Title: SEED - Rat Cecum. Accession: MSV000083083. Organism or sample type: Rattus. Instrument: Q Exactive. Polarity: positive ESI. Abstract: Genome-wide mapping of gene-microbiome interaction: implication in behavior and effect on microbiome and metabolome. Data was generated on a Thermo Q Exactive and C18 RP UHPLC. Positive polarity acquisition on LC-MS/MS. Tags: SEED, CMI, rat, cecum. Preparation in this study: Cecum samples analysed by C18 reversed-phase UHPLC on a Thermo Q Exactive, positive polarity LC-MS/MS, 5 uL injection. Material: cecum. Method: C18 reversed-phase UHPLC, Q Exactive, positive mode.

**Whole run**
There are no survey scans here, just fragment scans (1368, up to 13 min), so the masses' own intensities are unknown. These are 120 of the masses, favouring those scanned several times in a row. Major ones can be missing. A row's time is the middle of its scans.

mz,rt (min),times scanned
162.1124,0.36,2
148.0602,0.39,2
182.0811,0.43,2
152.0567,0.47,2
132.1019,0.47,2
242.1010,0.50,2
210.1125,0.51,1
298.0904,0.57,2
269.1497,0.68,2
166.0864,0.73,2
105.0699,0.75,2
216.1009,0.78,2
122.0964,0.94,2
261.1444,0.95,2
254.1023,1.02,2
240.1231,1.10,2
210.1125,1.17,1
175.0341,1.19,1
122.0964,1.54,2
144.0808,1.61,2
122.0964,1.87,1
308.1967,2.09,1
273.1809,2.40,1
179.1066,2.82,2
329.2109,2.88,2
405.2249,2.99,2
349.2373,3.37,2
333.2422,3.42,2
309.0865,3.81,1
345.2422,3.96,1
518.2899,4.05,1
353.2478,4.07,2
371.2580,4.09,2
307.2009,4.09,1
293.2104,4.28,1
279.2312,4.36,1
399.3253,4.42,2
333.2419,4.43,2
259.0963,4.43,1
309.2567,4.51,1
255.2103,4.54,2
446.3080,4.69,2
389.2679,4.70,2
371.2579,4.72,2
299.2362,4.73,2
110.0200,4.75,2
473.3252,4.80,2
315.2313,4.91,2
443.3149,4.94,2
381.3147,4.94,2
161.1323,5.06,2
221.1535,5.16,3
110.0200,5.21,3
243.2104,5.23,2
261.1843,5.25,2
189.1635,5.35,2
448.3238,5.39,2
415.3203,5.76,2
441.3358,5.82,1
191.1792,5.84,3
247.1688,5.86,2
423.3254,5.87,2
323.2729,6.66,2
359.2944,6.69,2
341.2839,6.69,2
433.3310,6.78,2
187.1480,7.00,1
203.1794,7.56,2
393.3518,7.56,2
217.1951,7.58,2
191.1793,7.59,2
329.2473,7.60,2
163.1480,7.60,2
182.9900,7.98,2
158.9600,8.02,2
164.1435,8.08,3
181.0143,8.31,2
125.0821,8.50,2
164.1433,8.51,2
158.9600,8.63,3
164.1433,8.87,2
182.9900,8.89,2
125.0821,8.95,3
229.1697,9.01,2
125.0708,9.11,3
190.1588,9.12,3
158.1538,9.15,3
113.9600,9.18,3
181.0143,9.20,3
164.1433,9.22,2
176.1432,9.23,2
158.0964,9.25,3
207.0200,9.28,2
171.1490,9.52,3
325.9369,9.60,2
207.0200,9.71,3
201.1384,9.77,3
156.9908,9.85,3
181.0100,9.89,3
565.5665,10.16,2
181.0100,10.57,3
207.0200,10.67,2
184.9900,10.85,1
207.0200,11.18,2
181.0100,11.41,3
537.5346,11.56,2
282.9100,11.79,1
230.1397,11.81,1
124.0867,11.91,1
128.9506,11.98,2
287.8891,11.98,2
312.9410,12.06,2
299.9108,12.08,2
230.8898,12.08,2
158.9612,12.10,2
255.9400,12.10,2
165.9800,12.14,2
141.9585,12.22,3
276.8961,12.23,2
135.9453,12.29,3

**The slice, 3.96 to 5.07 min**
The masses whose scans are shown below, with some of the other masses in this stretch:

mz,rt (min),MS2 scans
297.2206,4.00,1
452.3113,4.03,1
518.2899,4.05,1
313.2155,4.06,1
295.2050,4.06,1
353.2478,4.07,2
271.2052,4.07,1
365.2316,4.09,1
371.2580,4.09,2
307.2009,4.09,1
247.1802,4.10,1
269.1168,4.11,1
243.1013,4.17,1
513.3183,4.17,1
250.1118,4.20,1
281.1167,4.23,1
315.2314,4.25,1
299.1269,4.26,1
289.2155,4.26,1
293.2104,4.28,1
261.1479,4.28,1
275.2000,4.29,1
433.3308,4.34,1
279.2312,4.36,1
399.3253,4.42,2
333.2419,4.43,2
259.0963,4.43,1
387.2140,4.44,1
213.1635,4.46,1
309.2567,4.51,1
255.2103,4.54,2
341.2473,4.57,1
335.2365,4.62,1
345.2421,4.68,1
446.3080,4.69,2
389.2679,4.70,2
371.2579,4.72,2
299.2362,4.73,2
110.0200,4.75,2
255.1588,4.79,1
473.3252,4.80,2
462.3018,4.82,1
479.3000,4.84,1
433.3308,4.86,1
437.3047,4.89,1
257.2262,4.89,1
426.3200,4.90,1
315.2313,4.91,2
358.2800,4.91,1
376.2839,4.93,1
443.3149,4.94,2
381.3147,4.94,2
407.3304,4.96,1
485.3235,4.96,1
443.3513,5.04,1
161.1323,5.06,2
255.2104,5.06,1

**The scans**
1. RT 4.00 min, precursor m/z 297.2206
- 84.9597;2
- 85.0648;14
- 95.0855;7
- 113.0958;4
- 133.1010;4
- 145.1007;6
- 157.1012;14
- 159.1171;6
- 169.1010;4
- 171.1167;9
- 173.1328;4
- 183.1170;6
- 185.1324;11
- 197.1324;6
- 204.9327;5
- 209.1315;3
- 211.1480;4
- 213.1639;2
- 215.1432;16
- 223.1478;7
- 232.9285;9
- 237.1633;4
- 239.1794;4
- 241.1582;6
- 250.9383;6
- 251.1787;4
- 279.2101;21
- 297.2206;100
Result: The ion is C21H29O+. Class: Steroids and steroid derivatives.
Peak assignments: m/z 85.0648 C5H9O+; m/z 95.0855 C7H11+; m/z 113.0958 C7H13O+; m/z 133.1010 C10H13+; m/z 145.1007 C11H13+; m/z 157.1012 C12H13+; m/z 159.1171 C12H15+; m/z 169.1010 C13H13+; m/z 171.1167 C13H15+; m/z 173.1328 C13H17+; m/z 183.1170 C14H15+; m/z 185.1324 C14H17+; m/z 197.1324 C15H17+; m/z 209.1315 C16H17+ (loss of C5H12O); m/z 211.1480 C16H19+ (loss of C5H10O); m/z 213.1639 C16H21+ (loss of C5H8O); m/z 215.1432 C15H19O+ (loss of C6H10); m/z 223.1478 C17H19+ (loss of C4H10O); m/z 237.1633 C18H21+ (loss of C3H8O); m/z 239.1794 C18H23+ (loss of C3H6O); m/z 241.1582 C17H21O+ (loss of C4H8); m/z 251.1787 C19H23+ (loss of C2H6O); m/z 279.2101 C21H27+ (loss of H2O); m/z 297.2206 C21H29O+ (precursor)
Candidates, with the chance of each: CC(=O)C1CCC2C3=CC=C4C=CCCC4(C)C3CCC12C as [M+H]+, p=0.34; 7-Dehydropregnenolone, CC(=O)C1CCC2C3=CC=C4CC(O)CCC4(C)C3CCC12C as [M+H-H2O]+, p=0.18; none of these, p=0.48

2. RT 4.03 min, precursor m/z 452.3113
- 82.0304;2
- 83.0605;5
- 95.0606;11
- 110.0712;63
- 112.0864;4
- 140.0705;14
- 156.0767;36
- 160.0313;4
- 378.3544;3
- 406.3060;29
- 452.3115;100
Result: Ion C24H42N3O5+, likely [M+H]+ of C24H41N3O5; structure open.
Peak assignments: m/z 83.0605 C4H7N2+; m/z 95.0606 C5H7N2+; m/z 110.0712 C5H8N3+; m/z 112.0864 C5H10N3+; m/z 140.0705 C7H10NO2+; m/z 156.0767 C6H10N3O2+; m/z 406.3060 C23H40N3O3+ (loss of CH2O2); m/z 452.3115 C24H42N3O5+ (precursor)
Candidates for C24H41N3O5 [M+H]+, with the chance of each: O=C(O)CCCCCCCCCCCCCCCCC(=O)NC(Cc1cnc[nH]1)C(=O)O (in silico), p=0.22; none of these, p=0.78

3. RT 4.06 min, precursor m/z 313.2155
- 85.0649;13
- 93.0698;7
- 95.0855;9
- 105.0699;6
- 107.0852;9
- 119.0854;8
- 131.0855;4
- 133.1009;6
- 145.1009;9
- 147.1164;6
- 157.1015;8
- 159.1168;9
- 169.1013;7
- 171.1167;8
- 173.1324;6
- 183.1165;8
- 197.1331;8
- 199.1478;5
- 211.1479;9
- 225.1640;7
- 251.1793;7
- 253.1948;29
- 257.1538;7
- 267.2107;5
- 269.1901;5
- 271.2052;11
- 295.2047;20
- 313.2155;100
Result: The ion is C21H29O2+.
Peak assignments: m/z 85.0649 C5H9O+; m/z 93.0698 C7H9+; m/z 95.0855 C7H11+; m/z 105.0699 C8H9+; m/z 107.0852 C8H11+; m/z 119.0854 C9H11+; m/z 131.0855 C10H11+; m/z 133.1009 C10H13+; m/z 145.1009 C11H13+; m/z 147.1164 C11H15+; m/z 157.1015 C12H13+; m/z 159.1168 C12H15+; m/z 169.1013 C13H13+; m/z 171.1167 C13H15+; m/z 173.1324 C13H17+; m/z 183.1165 C14H15+; m/z 197.1331 C15H17+; m/z 199.1478 C15H19+; m/z 211.1479 C16H19+; m/z 225.1640 C17H21+ (loss of C4H8O2); m/z 251.1793 C19H23+ (loss of C2H6O2); m/z 253.1948 C19H25+ (loss of C2H4O2); m/z 257.1538 C17H21O2+ (loss of C4H8); m/z 267.2107 C20H27+ (loss of CH2O2); m/z 269.1901 C19H25O+ (loss of C2H4O); m/z 271.2052 C19H27O+ (loss of C2H2O); m/z 295.2047 C21H27O+ (loss of H2O); m/z 313.2155 C21H29O2+ (precursor)
Candidates, with the chance of each: dydrogesterone, CC(=O)C1CCC2C3C=CC4=CC(=O)CCC4(C)C3CCC12C as [M+H]+, p=0.10; 11alpha,12alpha-Epoxy-5beta-pregnane-3,20-dione, CC(=O)C1CCC2C3CCC4CC(=O)CCC4(C)C3C3OC3C12C as [M+H-H2O]+, p=0.07; CC(=O)C1CCC2C3=CCC4CC(=O)CCC4(C)C3CC(O)C12C as [M+H-H2O]+ (in silico), p=0.03; none of these, p=0.80

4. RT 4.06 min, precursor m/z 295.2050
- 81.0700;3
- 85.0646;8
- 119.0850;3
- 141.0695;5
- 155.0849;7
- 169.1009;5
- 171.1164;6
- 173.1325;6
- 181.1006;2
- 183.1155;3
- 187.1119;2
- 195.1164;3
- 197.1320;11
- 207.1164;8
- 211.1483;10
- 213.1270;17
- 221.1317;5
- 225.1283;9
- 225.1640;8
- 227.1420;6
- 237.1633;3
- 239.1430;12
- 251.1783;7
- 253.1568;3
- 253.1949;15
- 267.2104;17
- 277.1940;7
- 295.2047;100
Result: The ion is C21H27O+.
Peak assignments: m/z 81.0700 C6H9+; m/z 85.0646 C5H9O+; m/z 119.0850 C9H11+; m/z 141.0695 C11H9+; m/z 155.0849 C12H11+; m/z 169.1009 C13H13+; m/z 171.1164 C13H15+; m/z 173.1325 C13H17+; m/z 181.1006 C14H13+; m/z 187.1119 C13H15O+; m/z 195.1164 C15H15+; m/z 197.1320 C15H17+ (loss of C6H10O); m/z 207.1164 C16H15+ (loss of C5H12O); m/z 211.1483 C16H19+ (loss of C5H8O); m/z 213.1270 C15H17O+ (loss of C6H10); m/z 221.1317 C17H17+ (loss of C4H10O); m/z 225.1640 C17H21+ (loss of C4H6O); m/z 227.1420 C16H19O+ (loss of C5H8); m/z 237.1633 C18H21+ (loss of C3H6O); m/z 239.1430 C17H19O+ (loss of C4H8); m/z 253.1949 C19H25+ (loss of C2H2O); m/z 267.2104 C20H27+ (loss of CO); m/z 277.1940 C21H25+ (loss of H2O); m/z 295.2047 C21H27O+ (precursor)

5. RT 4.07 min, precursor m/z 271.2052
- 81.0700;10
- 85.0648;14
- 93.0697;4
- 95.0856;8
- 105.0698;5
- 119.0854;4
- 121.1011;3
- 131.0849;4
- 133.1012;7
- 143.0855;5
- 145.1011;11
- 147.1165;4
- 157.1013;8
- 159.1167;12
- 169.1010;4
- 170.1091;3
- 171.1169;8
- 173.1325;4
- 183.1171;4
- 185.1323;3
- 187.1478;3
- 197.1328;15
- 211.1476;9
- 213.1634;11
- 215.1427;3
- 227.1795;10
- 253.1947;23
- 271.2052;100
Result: The ion is C19H27O+. Class: Steroids and steroid derivatives.
Peak assignments: m/z 81.0700 C6H9+; m/z 85.0648 C5H9O+; m/z 93.0697 C7H9+; m/z 95.0856 C7H11+; m/z 105.0698 C8H9+; m/z 119.0854 C9H11+; m/z 121.1011 C9H13+; m/z 131.0849 C10H11+; m/z 133.1012 C10H13+; m/z 143.0855 C11H11+; m/z 145.1011 C11H13+; m/z 147.1165 C11H15+; m/z 157.1013 C12H13+; m/z 159.1167 C12H15+; m/z 169.1010 C13H13+; m/z 170.1091 C13H14+•; m/z 171.1169 C13H15+; m/z 173.1325 C13H17+ (loss of C6H10O); m/z 183.1171 C14H15+ (loss of C5H12O); m/z 185.1323 C14H17+ (loss of C5H10O); m/z 187.1478 C14H19+ (loss of C5H8O); m/z 197.1328 C15H17+ (loss of C4H10O); m/z 211.1476 C16H19+ (loss of C3H8O); m/z 213.1634 C16H21+ (loss of C3H6O); m/z 215.1427 C15H19O+ (loss of C4H8); m/z 227.1795 C17H23+ (loss of C2H4O); m/z 253.1947 C19H25+ (loss of H2O); m/z 271.2052 C19H27O+ (precursor)

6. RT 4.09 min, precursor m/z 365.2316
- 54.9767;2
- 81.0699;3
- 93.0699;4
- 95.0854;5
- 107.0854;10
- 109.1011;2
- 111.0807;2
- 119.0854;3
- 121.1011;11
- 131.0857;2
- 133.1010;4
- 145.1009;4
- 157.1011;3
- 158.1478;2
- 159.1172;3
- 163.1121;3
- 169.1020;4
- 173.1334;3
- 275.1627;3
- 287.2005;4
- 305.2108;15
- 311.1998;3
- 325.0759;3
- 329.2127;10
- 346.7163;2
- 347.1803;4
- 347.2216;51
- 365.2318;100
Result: The ion is C21H33O5+.
Peak assignments: m/z 81.0699 C6H9+; m/z 93.0699 C7H9+; m/z 95.0854 C7H11+; m/z 107.0854 C8H11+; m/z 109.1011 C8H13+; m/z 111.0807 C7H11O+; m/z 119.0854 C9H11+; m/z 121.1011 C9H13+; m/z 131.0857 C10H11+; m/z 133.1010 C10H13+; m/z 145.1009 C11H13+; m/z 157.1011 C12H13+; m/z 159.1172 C12H15+; m/z 163.1121 C11H15O+; m/z 169.1020 C13H13+; m/z 287.2005 C19H27O2+ (loss of C2H6O3); m/z 305.2108 C19H29O3+ (loss of C2H4O2); m/z 311.1998 C21H27O2+ (loss of 3 H2O); m/z 347.2216 C21H31O4+ (loss of H2O); m/z 365.2318 C21H33O5+ (precursor)

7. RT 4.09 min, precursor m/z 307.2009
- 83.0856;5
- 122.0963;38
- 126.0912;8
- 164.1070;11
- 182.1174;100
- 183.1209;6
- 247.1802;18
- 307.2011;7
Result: Best ion formula, uncertain: C17H27N2O3+.
Peak assignments: m/z 83.0856 C6H11+; m/z 122.0963 C8H12N+; m/z 126.0912 C7H12NO+; m/z 164.1070 C10H14NO+; m/z 182.1174 C10H16NO2+; m/z 247.1802 C15H23N2O+ (loss of C2H4O2); m/z 307.2011 C17H27N2O3+ (precursor)

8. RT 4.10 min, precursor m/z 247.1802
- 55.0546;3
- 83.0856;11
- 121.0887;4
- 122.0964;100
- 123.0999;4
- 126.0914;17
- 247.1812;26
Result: The ion is C15H23N2O+.
Peak assignments: m/z 83.0856 C6H11+; m/z 122.0964 C8H12N+; m/z 126.0914 C7H12NO+; m/z 247.1812 C15H23N2O+ (precursor)

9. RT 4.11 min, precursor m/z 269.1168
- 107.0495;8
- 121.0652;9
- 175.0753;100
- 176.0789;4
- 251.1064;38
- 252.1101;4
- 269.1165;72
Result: The ion is C17H17O3+.
Peak assignments: m/z 107.0495 C7H7O+; m/z 121.0652 C8H9O+; m/z 175.0753 C11H11O2+ (loss of C6H6O); m/z 251.1064 C17H15O2+ (loss of H2O); m/z 269.1165 C17H17O3+ (precursor)

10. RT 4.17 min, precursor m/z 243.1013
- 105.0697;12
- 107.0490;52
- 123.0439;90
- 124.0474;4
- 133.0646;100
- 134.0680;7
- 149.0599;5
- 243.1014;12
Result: [M+H]+, C15H14O3, Oc1ccc(C2COc3cc(O)ccc3C2)cc1, Equol [level 2]. Belongs to Phenylpropanoids and polyketides / Isoflavonoids.
Peak assignments: m/z 105.0697 C8H9+; m/z 107.0490 C7H7O+ hydroxybenzyl; m/z 123.0439 C7H7O2+; m/z 133.0646 C9H9O+; m/z 149.0599 C9H9O2+ (loss of C6H6O); m/z 243.1014 C15H15O3+ (precursor)

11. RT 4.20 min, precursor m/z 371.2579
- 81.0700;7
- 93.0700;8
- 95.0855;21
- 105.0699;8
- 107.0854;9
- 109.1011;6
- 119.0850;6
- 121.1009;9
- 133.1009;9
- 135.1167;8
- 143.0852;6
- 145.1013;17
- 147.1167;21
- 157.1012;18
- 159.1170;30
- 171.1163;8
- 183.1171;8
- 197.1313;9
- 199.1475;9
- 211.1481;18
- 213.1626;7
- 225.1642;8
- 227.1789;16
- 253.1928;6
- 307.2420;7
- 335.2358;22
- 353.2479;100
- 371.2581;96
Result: The ion is C24H35O3+. Class: Steroids and steroid derivatives.
Peak assignments: m/z 81.0700 C6H9+; m/z 93.0700 C7H9+; m/z 95.0855 C7H11+; m/z 105.0699 C8H9+; m/z 107.0854 C8H11+; m/z 109.1011 C8H13+; m/z 119.0850 C9H11+; m/z 121.1009 C9H13+; m/z 133.1009 C10H13+; m/z 135.1167 C10H15+; m/z 143.0852 C11H11+; m/z 145.1013 C11H13+; m/z 147.1167 C11H15+; m/z 157.1012 C12H13+; m/z 159.1170 C12H15+; m/z 171.1163 C13H15+; m/z 183.1171 C14H15+; m/z 199.1475 C15H19+; m/z 211.1481 C16H19+; m/z 225.1642 C17H21+; m/z 227.1789 C17H23+; m/z 307.2420 C23H31+ (loss of CH2O2 + H2O); m/z 335.2358 C24H31O+ (loss of 2 H2O); m/z 353.2479 C24H33O2+ (loss of H2O); m/z 371.2581 C24H35O3+ (precursor)

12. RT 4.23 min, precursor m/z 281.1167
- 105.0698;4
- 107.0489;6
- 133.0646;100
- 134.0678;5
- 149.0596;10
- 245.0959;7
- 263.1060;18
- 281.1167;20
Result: The ion is C18H17O3+. Class: Furanoid lignans.
Peak assignments: m/z 107.0489 C7H7O+; m/z 133.0646 C9H9O+; m/z 149.0596 C9H9O2+; m/z 245.0959 C18H13O+ (loss of 2 H2O); m/z 263.1060 C18H15O2+ (loss of H2O); m/z 281.1167 C18H17O3+ (precursor)

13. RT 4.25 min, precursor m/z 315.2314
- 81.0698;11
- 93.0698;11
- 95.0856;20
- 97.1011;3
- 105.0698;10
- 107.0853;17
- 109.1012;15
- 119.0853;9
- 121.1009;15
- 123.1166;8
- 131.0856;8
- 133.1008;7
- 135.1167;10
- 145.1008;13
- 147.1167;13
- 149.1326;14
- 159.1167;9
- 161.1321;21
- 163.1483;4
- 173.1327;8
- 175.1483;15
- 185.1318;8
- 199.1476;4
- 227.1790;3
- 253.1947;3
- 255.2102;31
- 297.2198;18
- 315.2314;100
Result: The ion is C21H31O2+.
Peak assignments: m/z 81.0698 C6H9+; m/z 93.0698 C7H9+; m/z 95.0856 C7H11+; m/z 97.1011 C7H13+; m/z 105.0698 C8H9+; m/z 107.0853 C8H11+; m/z 109.1012 C8H13+; m/z 119.0853 C9H11+; m/z 121.1009 C9H13+; m/z 123.1166 C9H15+; m/z 131.0856 C10H11+; m/z 133.1008 C10H13+; m/z 135.1167 C10H15+; m/z 145.1008 C11H13+; m/z 147.1167 C11H15+; m/z 149.1326 C11H17+; m/z 159.1167 C12H15+; m/z 161.1321 C12H17+; m/z 163.1483 C12H19+; m/z 173.1327 C13H17+; m/z 175.1483 C13H19+; m/z 185.1318 C14H17+; m/z 199.1476 C15H19+; m/z 227.1790 C17H23+ (loss of C4H8O2); m/z 253.1947 C19H25+ (loss of C2H6O2); m/z 255.2102 C19H27+ (loss of C2H4O2); m/z 315.2314 C21H31O2+ (precursor)

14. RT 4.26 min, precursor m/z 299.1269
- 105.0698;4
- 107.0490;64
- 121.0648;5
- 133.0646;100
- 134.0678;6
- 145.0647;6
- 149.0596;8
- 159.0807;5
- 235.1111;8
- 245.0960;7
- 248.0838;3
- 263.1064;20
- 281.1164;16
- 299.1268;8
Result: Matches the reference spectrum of Enterolactone. Formula C18H18O4, ion [M+H]+, structure O=C1OCC(Cc2cccc(O)c2)C1Cc1cccc(O)c1. Belongs to Furanoid lignans.
Peak assignments: m/z 105.0698 C8H9+; m/z 107.0490 C7H7O+; m/z 121.0648 C8H9O+; m/z 133.0646 C9H9O+; m/z 145.0647 C10H9O+; m/z 149.0596 C9H9O2+; m/z 159.0807 C11H11O+; m/z 235.1111 C17H15O+ (loss of CH2O2 + H2O); m/z 245.0960 C18H13O+ (loss of 3 H2O); m/z 263.1064 C18H15O2+ (loss of 2 H2O); m/z 281.1164 C18H17O3+ (loss of H2O); m/z 299.1268 C18H19O4+ (precursor)

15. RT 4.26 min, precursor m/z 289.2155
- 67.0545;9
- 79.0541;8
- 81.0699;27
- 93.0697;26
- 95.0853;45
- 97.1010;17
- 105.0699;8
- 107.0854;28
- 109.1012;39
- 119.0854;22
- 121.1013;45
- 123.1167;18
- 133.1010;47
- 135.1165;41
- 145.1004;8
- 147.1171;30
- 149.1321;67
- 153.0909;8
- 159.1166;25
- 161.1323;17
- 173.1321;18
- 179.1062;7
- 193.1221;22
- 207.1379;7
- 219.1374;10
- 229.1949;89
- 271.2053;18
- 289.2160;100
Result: The ion is C19H29O2+.
Peak assignments: m/z 67.0545 C5H7+; m/z 79.0541 C6H7+; m/z 81.0699 C6H9+; m/z 93.0697 C7H9+; m/z 95.0853 C7H11+; m/z 97.1010 C7H13+; m/z 105.0699 C8H9+; m/z 107.0854 C8H11+; m/z 109.1012 C8H13+; m/z 119.0854 C9H11+; m/z 121.1013 C9H13+; m/z 123.1167 C9H15+; m/z 133.1010 C10H13+; m/z 135.1165 C10H15+; m/z 145.1004 C11H13+; m/z 147.1171 C11H15+; m/z 149.1321 C11H17+; m/z 153.0909 C9H13O2+; m/z 159.1166 C12H15+; m/z 161.1323 C12H17+; m/z 173.1321 C13H17+; m/z 179.1062 C11H15O2+; m/z 193.1221 C12H17O2+ (loss of C7H12); m/z 207.1379 C13H19O2+ (loss of C6H10); m/z 219.1374 C14H19O2+ (loss of C5H10); m/z 229.1949 C17H25+ (loss of C2H4O2); m/z 271.2053 C19H27O+ (loss of H2O); m/z 289.2160 C19H29O2+ (precursor)

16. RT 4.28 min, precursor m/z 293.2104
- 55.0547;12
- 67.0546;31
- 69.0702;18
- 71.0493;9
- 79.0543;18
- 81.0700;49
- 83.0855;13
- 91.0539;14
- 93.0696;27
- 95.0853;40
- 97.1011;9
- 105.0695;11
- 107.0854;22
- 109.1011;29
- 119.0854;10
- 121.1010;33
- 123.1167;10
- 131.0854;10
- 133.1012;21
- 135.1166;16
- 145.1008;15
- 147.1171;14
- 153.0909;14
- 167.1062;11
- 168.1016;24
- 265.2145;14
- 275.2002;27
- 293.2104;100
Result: The ion is C18H29O3+. Class: Fatty Acyls.
Peak assignments: m/z 55.0547 C4H7+; m/z 67.0546 C5H7+; m/z 69.0702 C5H9+; m/z 71.0493 C4H7O+; m/z 79.0543 C6H7+; m/z 81.0700 C6H9+; m/z 83.0855 C6H11+; m/z 91.0539 C7H7+; m/z 93.0696 C7H9+; m/z 95.0853 C7H11+; m/z 97.1011 C7H13+; m/z 105.0695 C8H9+; m/z 107.0854 C8H11+; m/z 109.1011 C8H13+; m/z 119.0854 C9H11+; m/z 121.1010 C9H13+; m/z 123.1167 C9H15+; m/z 131.0854 C10H11+; m/z 133.1012 C10H13+; m/z 135.1166 C10H15+; m/z 145.1008 C11H13+; m/z 147.1171 C11H15+; m/z 153.0909 C9H13O2+; m/z 167.1062 C10H15O2+; m/z 275.2002 C18H27O2+ (loss of H2O); m/z 293.2104 C18H29O3+ (precursor)

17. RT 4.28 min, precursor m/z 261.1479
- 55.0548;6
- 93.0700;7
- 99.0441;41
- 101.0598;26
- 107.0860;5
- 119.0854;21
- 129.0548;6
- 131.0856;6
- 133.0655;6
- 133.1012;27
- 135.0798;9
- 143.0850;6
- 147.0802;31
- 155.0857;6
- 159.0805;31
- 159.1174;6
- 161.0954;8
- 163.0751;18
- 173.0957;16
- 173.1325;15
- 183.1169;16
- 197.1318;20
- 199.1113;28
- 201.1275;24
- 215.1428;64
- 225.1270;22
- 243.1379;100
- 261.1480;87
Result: Ion C16H21O3+, likely [M+H]+ of C16H20O3; structure open.
Peak assignments: m/z 55.0548 C4H7+; m/z 93.0700 C7H9+; m/z 99.0441 C5H7O2+; m/z 101.0598 C5H9O2+; m/z 107.0860 C8H11+; m/z 119.0854 C9H11+; m/z 129.0548 C6H9O3+; m/z 131.0856 C10H11+; m/z 133.0655 C9H9O+; m/z 133.1012 C10H13+; m/z 135.0798 C9H11O+; m/z 143.0850 C11H11+; m/z 147.0802 C10H11O+; m/z 155.0857 C12H11+; m/z 159.0805 C11H11O+; m/z 159.1174 C12H15+; m/z 161.0954 C11H13O+; m/z 163.0751 C10H11O2+ (loss of C6H10O); m/z 173.0957 C12H13O+ (loss of C4H8O2); m/z 173.1325 C13H17+ (loss of C3H4O3); m/z 183.1169 C14H15+ (loss of C2H6O3); m/z 197.1318 C15H17+ (loss of CH2O2 + H2O); m/z 199.1113 C14H15O+ (loss of C2H6O2); m/z 201.1275 C14H17O+ (loss of C2H4O2); m/z 215.1428 C15H19O+ (loss of CH2O2); m/z 225.1270 C16H17O+ (loss of 2 H2O); m/z 243.1379 C16H19O2+ (loss of H2O); m/z 261.1480 C16H21O3+ (precursor)
Candidates, with the chance of each: CC(O)C=CC1C=CC(=O)C1=CCCCCCC(=O)O as [M+H-H2O]+, p=0.07; CC=CCC1C=CC(=O)C1=CCC1CCCC(=O)O1 as [M+H]+, p=0.05; none of these, p=0.88

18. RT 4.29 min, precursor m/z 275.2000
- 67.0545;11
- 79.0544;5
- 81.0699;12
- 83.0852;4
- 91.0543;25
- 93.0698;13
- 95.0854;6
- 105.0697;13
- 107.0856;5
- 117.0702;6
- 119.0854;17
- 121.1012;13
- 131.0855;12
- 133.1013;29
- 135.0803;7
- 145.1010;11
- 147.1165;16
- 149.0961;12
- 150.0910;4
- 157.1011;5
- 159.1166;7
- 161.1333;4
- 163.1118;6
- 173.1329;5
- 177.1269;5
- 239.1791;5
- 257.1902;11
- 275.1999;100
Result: The ion is C18H27O2+. Class: Fatty Acyls.
Peak assignments: m/z 67.0545 C5H7+; m/z 79.0544 C6H7+; m/z 81.0699 C6H9+; m/z 83.0852 C6H11+; m/z 91.0543 C7H7+; m/z 93.0698 C7H9+; m/z 95.0854 C7H11+; m/z 105.0697 C8H9+; m/z 107.0856 C8H11+; m/z 117.0702 C9H9+; m/z 119.0854 C9H11+; m/z 121.1012 C9H13+; m/z 131.0855 C10H11+; m/z 133.1013 C10H13+; m/z 135.0803 C9H11O+; m/z 145.1010 C11H13+; m/z 147.1165 C11H15+; m/z 149.0961 C10H13O+; m/z 157.1011 C12H13+; m/z 159.1166 C12H15+; m/z 161.1333 C12H17+; m/z 163.1118 C11H15O+; m/z 173.1329 C13H17+; m/z 177.1269 C12H17O+ (loss of C6H10O); m/z 239.1791 C18H23+ (loss of 2 H2O); m/z 257.1902 C18H25O+ (loss of H2O); m/z 275.1999 C18H27O2+ (precursor)

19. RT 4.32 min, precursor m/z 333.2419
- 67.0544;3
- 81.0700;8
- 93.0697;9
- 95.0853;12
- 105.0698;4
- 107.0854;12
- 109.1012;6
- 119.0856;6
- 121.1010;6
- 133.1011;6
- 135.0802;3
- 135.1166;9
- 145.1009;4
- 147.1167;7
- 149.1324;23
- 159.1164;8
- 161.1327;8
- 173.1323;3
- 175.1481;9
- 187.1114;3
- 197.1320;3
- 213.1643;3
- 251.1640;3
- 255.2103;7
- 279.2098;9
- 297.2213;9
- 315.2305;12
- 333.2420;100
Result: Ion C21H33O3+, likely [M+H]+ of C21H32O3; structure open. Class: Steroids and steroid derivatives.
Peak assignments: m/z 67.0544 C5H7+; m/z 81.0700 C6H9+; m/z 93.0697 C7H9+; m/z 95.0853 C7H11+; m/z 105.0698 C8H9+; m/z 107.0854 C8H11+; m/z 109.1012 C8H13+; m/z 119.0856 C9H11+; m/z 121.1010 C9H13+; m/z 133.1011 C10H13+; m/z 135.0802 C9H11O+; m/z 135.1166 C10H15+; m/z 145.1009 C11H13+; m/z 147.1167 C11H15+; m/z 149.1324 C11H17+; m/z 159.1164 C12H15+; m/z 161.1327 C12H17+; m/z 173.1323 C13H17+; m/z 175.1481 C13H19+; m/z 187.1114 C13H15O+; m/z 213.1643 C16H21+; m/z 251.1640 C15H23O3+ (loss of C6H10); m/z 255.2103 C19H27+ (loss of C2H6O3); m/z 279.2098 C21H27+ (loss of 3 H2O); m/z 297.2213 C21H29O+ (loss of 2 H2O); m/z 333.2420 C21H33O3+ (precursor)
Candidates for C21H32O3 [M+H]+, with the chance of each: CC12CCC3C(CCC4CC(O)CCC43C)C1CC=C2C(=O)CO (in silico), p=0.10; Alfaxalone, CC(=O)C1CCC2C3CCC4CC(O)CCC4(C)C3C(=O)CC12C, p=0.07; CC(=O)C1=CC(O)C2C3CCC4CC(O)CCC4(C)C3CCC12C, p=0.06; CC(=O)C1CC2C3CCC4CC(O)CCC4(C)C3CCC2(C)C1=O, p=0.04; CC(=O)C12OC1CC1C3CCC4CC(O)CCC4(C)C3CCC12C, p=0.03; none of these, p=0.70

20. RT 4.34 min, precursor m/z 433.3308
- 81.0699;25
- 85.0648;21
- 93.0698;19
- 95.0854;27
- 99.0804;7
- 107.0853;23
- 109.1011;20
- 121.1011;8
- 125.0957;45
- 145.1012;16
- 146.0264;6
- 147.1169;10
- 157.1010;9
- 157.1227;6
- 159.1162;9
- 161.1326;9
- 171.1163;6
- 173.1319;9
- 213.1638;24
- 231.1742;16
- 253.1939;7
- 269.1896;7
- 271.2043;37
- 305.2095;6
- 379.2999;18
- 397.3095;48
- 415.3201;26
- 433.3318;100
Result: The ion is C27H45O4+. Class: Steroids and steroid derivatives.
Peak assignments: m/z 81.0699 C6H9+; m/z 85.0648 C5H9O+; m/z 93.0698 C7H9+; m/z 95.0854 C7H11+; m/z 99.0804 C6H11O+; m/z 107.0853 C8H11+; m/z 109.1011 C8H13+; m/z 121.1011 C9H13+; m/z 125.0957 C8H13O+; m/z 145.1012 C11H13+; m/z 147.1169 C11H15+; m/z 157.1010 C12H13+; m/z 157.1227 C9H17O2+; m/z 159.1162 C12H15+; m/z 161.1326 C12H17+; m/z 171.1163 C13H15+; m/z 173.1319 C13H17+; m/z 213.1638 C16H21+; m/z 231.1742 C16H23O+; m/z 379.2999 C27H39O+ (loss of 3 H2O); m/z 397.3095 C27H41O2+ (loss of 2 H2O); m/z 415.3201 C27H43O3+ (loss of H2O); m/z 433.3318 C27H45O4+ (precursor)

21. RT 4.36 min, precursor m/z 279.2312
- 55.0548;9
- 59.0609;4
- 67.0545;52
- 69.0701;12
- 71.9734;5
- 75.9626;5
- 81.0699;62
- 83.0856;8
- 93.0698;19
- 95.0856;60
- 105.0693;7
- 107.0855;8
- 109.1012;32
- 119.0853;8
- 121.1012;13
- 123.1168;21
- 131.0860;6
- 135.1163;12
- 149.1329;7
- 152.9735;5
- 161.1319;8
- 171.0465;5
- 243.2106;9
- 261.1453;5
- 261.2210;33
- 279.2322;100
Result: The ion is C18H31O2+. Class: Fatty Acyls.
Peak assignments: m/z 55.0548 C4H7+; m/z 67.0545 C5H7+; m/z 69.0701 C5H9+; m/z 81.0699 C6H9+; m/z 83.0856 C6H11+; m/z 93.0698 C7H9+; m/z 95.0856 C7H11+; m/z 105.0693 C8H9+; m/z 107.0855 C8H11+; m/z 109.1012 C8H13+; m/z 119.0853 C9H11+; m/z 121.1012 C9H13+; m/z 123.1168 C9H15+; m/z 131.0860 C10H11+; m/z 135.1163 C10H15+; m/z 149.1329 C11H17+; m/z 161.1319 C12H17+; m/z 243.2106 C18H27+ (loss of 2 H2O); m/z 261.2210 C18H29O+ (loss of H2O); m/z 279.2322 C18H31O2+ (precursor)

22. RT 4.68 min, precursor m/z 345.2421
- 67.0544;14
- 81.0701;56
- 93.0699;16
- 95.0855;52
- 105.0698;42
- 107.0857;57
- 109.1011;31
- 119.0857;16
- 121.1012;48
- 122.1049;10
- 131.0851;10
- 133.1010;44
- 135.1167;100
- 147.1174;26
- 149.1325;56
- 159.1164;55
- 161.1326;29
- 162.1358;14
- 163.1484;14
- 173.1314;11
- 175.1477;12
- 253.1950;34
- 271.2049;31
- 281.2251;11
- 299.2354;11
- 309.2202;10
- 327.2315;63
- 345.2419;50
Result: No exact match. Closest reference: ChenoDeoxyCholic acid, CC(CCC(=O)O)C1CCC2C3C(O)CC4CC(O)CCC4(C)C3CCC12C ([M+H-H2O]+ 375.2894), shifted by -30.0470 (-C2H6). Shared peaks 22, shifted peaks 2. That gives C22H33O3+. Treat the relationship as a lead only.
Peak assignments: m/z 67.0544 C5H7+; m/z 81.0701 C6H9+; m/z 93.0699 C7H9+; m/z 95.0855 C7H11+; m/z 105.0698 C8H9+; m/z 107.0857 C8H11+; m/z 109.1011 C8H13+; m/z 119.0857 C9H11+; m/z 121.1012 C9H13+; m/z 131.0851 C10H11+; m/z 133.1010 C10H13+; m/z 135.1167 C10H15+; m/z 147.1174 C11H15+; m/z 149.1325 C11H17+; m/z 159.1164 C12H15+; m/z 161.1326 C12H17+; m/z 163.1484 C12H19+; m/z 175.1477 C13H19+; m/z 309.2202 C22H29O+ (loss of 2 H2O); m/z 327.2315 C22H31O2+ (loss of H2O); m/z 345.2419 C22H33O3+ (precursor)

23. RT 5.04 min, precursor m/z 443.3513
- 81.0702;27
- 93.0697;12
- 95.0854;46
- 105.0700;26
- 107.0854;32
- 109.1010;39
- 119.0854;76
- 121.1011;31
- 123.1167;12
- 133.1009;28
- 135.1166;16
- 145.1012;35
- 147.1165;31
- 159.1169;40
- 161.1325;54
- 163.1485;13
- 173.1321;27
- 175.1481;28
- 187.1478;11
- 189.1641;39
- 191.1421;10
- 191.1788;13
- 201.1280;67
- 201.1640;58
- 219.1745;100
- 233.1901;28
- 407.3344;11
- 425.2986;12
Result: The ion is C29H47O3+.
Peak assignments: m/z 81.0702 C6H9+; m/z 93.0697 C7H9+; m/z 95.0854 C7H11+; m/z 105.0700 C8H9+; m/z 107.0854 C8H11+; m/z 109.1010 C8H13+; m/z 119.0854 C9H11+; m/z 121.1011 C9H13+; m/z 123.1167 C9H15+; m/z 133.1009 C10H13+; m/z 135.1166 C10H15+; m/z 145.1012 C11H13+; m/z 147.1165 C11H15+; m/z 159.1169 C12H15+; m/z 161.1325 C12H17+; m/z 163.1485 C12H19+; m/z 173.1321 C13H17+; m/z 175.1481 C13H19+; m/z 187.1478 C14H19+; m/z 189.1641 C14H21+; m/z 191.1421 C13H19O+; m/z 191.1788 C14H23+; m/z 201.1280 C14H17O+; m/z 201.1640 C15H21+; m/z 219.1745 C15H23O+; m/z 233.1901 C16H25O+
Candidates for C29H46O3 [M+H]+, with the chance of each: CC1(C)CCC2C(=O)CC3(C)C(=CCC4C5(C)CCC(O)C(C)(CO)C5CCC43C)C2C1 (in silico), p=0.05; 2alpha,3beta,23-trihydroxy-12,17-dien-28-norursane, CC1CCC2=C(C3=CCC4C5(C)CC(O)C(O)C(C)(CO)C5CCC4(C)C3(C)CC2)C1C, p=0.05; none of these, p=0.90

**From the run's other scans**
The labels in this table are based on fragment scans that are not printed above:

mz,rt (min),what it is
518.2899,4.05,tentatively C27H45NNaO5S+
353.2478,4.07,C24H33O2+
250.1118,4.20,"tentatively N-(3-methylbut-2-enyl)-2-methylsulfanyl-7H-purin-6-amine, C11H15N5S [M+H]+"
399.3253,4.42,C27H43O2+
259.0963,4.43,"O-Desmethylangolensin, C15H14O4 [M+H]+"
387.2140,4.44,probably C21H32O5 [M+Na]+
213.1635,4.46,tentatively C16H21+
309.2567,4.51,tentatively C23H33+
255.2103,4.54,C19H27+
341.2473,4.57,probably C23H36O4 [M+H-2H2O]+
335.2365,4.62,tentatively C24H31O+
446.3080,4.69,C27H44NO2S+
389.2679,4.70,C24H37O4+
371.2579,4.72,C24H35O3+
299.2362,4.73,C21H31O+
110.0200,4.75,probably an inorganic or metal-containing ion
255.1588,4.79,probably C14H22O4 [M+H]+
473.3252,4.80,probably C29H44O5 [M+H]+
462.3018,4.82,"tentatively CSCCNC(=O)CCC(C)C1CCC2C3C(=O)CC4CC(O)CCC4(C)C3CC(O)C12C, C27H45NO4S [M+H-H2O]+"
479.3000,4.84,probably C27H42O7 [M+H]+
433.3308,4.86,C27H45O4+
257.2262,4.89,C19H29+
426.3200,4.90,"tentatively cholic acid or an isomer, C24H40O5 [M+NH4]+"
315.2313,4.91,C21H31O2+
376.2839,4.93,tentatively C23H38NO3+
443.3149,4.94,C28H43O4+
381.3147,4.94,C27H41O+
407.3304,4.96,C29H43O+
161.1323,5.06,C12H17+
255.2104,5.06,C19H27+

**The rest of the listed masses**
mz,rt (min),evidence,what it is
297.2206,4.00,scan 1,C21H29O+
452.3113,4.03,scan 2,probably C24H41N3O5 [M+H]+
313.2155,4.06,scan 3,C21H29O2+
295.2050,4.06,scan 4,C21H27O+
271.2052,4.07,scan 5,C19H27O+
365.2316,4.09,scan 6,C21H33O5+
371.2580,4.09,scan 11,C24H35O3+
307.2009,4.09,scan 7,tentatively C17H27N2O3+
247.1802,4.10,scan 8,C15H23N2O+
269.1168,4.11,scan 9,C17H17O3+
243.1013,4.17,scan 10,"putatively Equol, C15H14O3 [M+H]+"
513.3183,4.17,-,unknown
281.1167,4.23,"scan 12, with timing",probably [M+H-H2O]+ of the molecule that gives 299.1269 (putatively Enterolactone)
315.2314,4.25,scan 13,C21H31O2+
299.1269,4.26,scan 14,"putatively Enterolactone, C18H18O4 [M+H]+"
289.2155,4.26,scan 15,C19H29O2+
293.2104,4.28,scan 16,C18H29O3+
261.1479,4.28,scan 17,probably C16H20O3 [M+H]+
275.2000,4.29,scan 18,C18H27O2+
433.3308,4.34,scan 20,C27H45O4+
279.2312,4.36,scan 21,C18H31O2+
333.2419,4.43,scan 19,probably C21H32O3 [M+H]+
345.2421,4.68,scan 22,C22H33O3+
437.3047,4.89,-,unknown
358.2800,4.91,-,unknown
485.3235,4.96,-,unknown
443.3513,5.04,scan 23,C29H47O3+

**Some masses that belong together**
- At 4.26 min, 2 masses probably come from one molecule, putatively Enterolactone (C18H18O4): 299.1269 [M+H]+ and 281.1167 [M+H-H2O]+.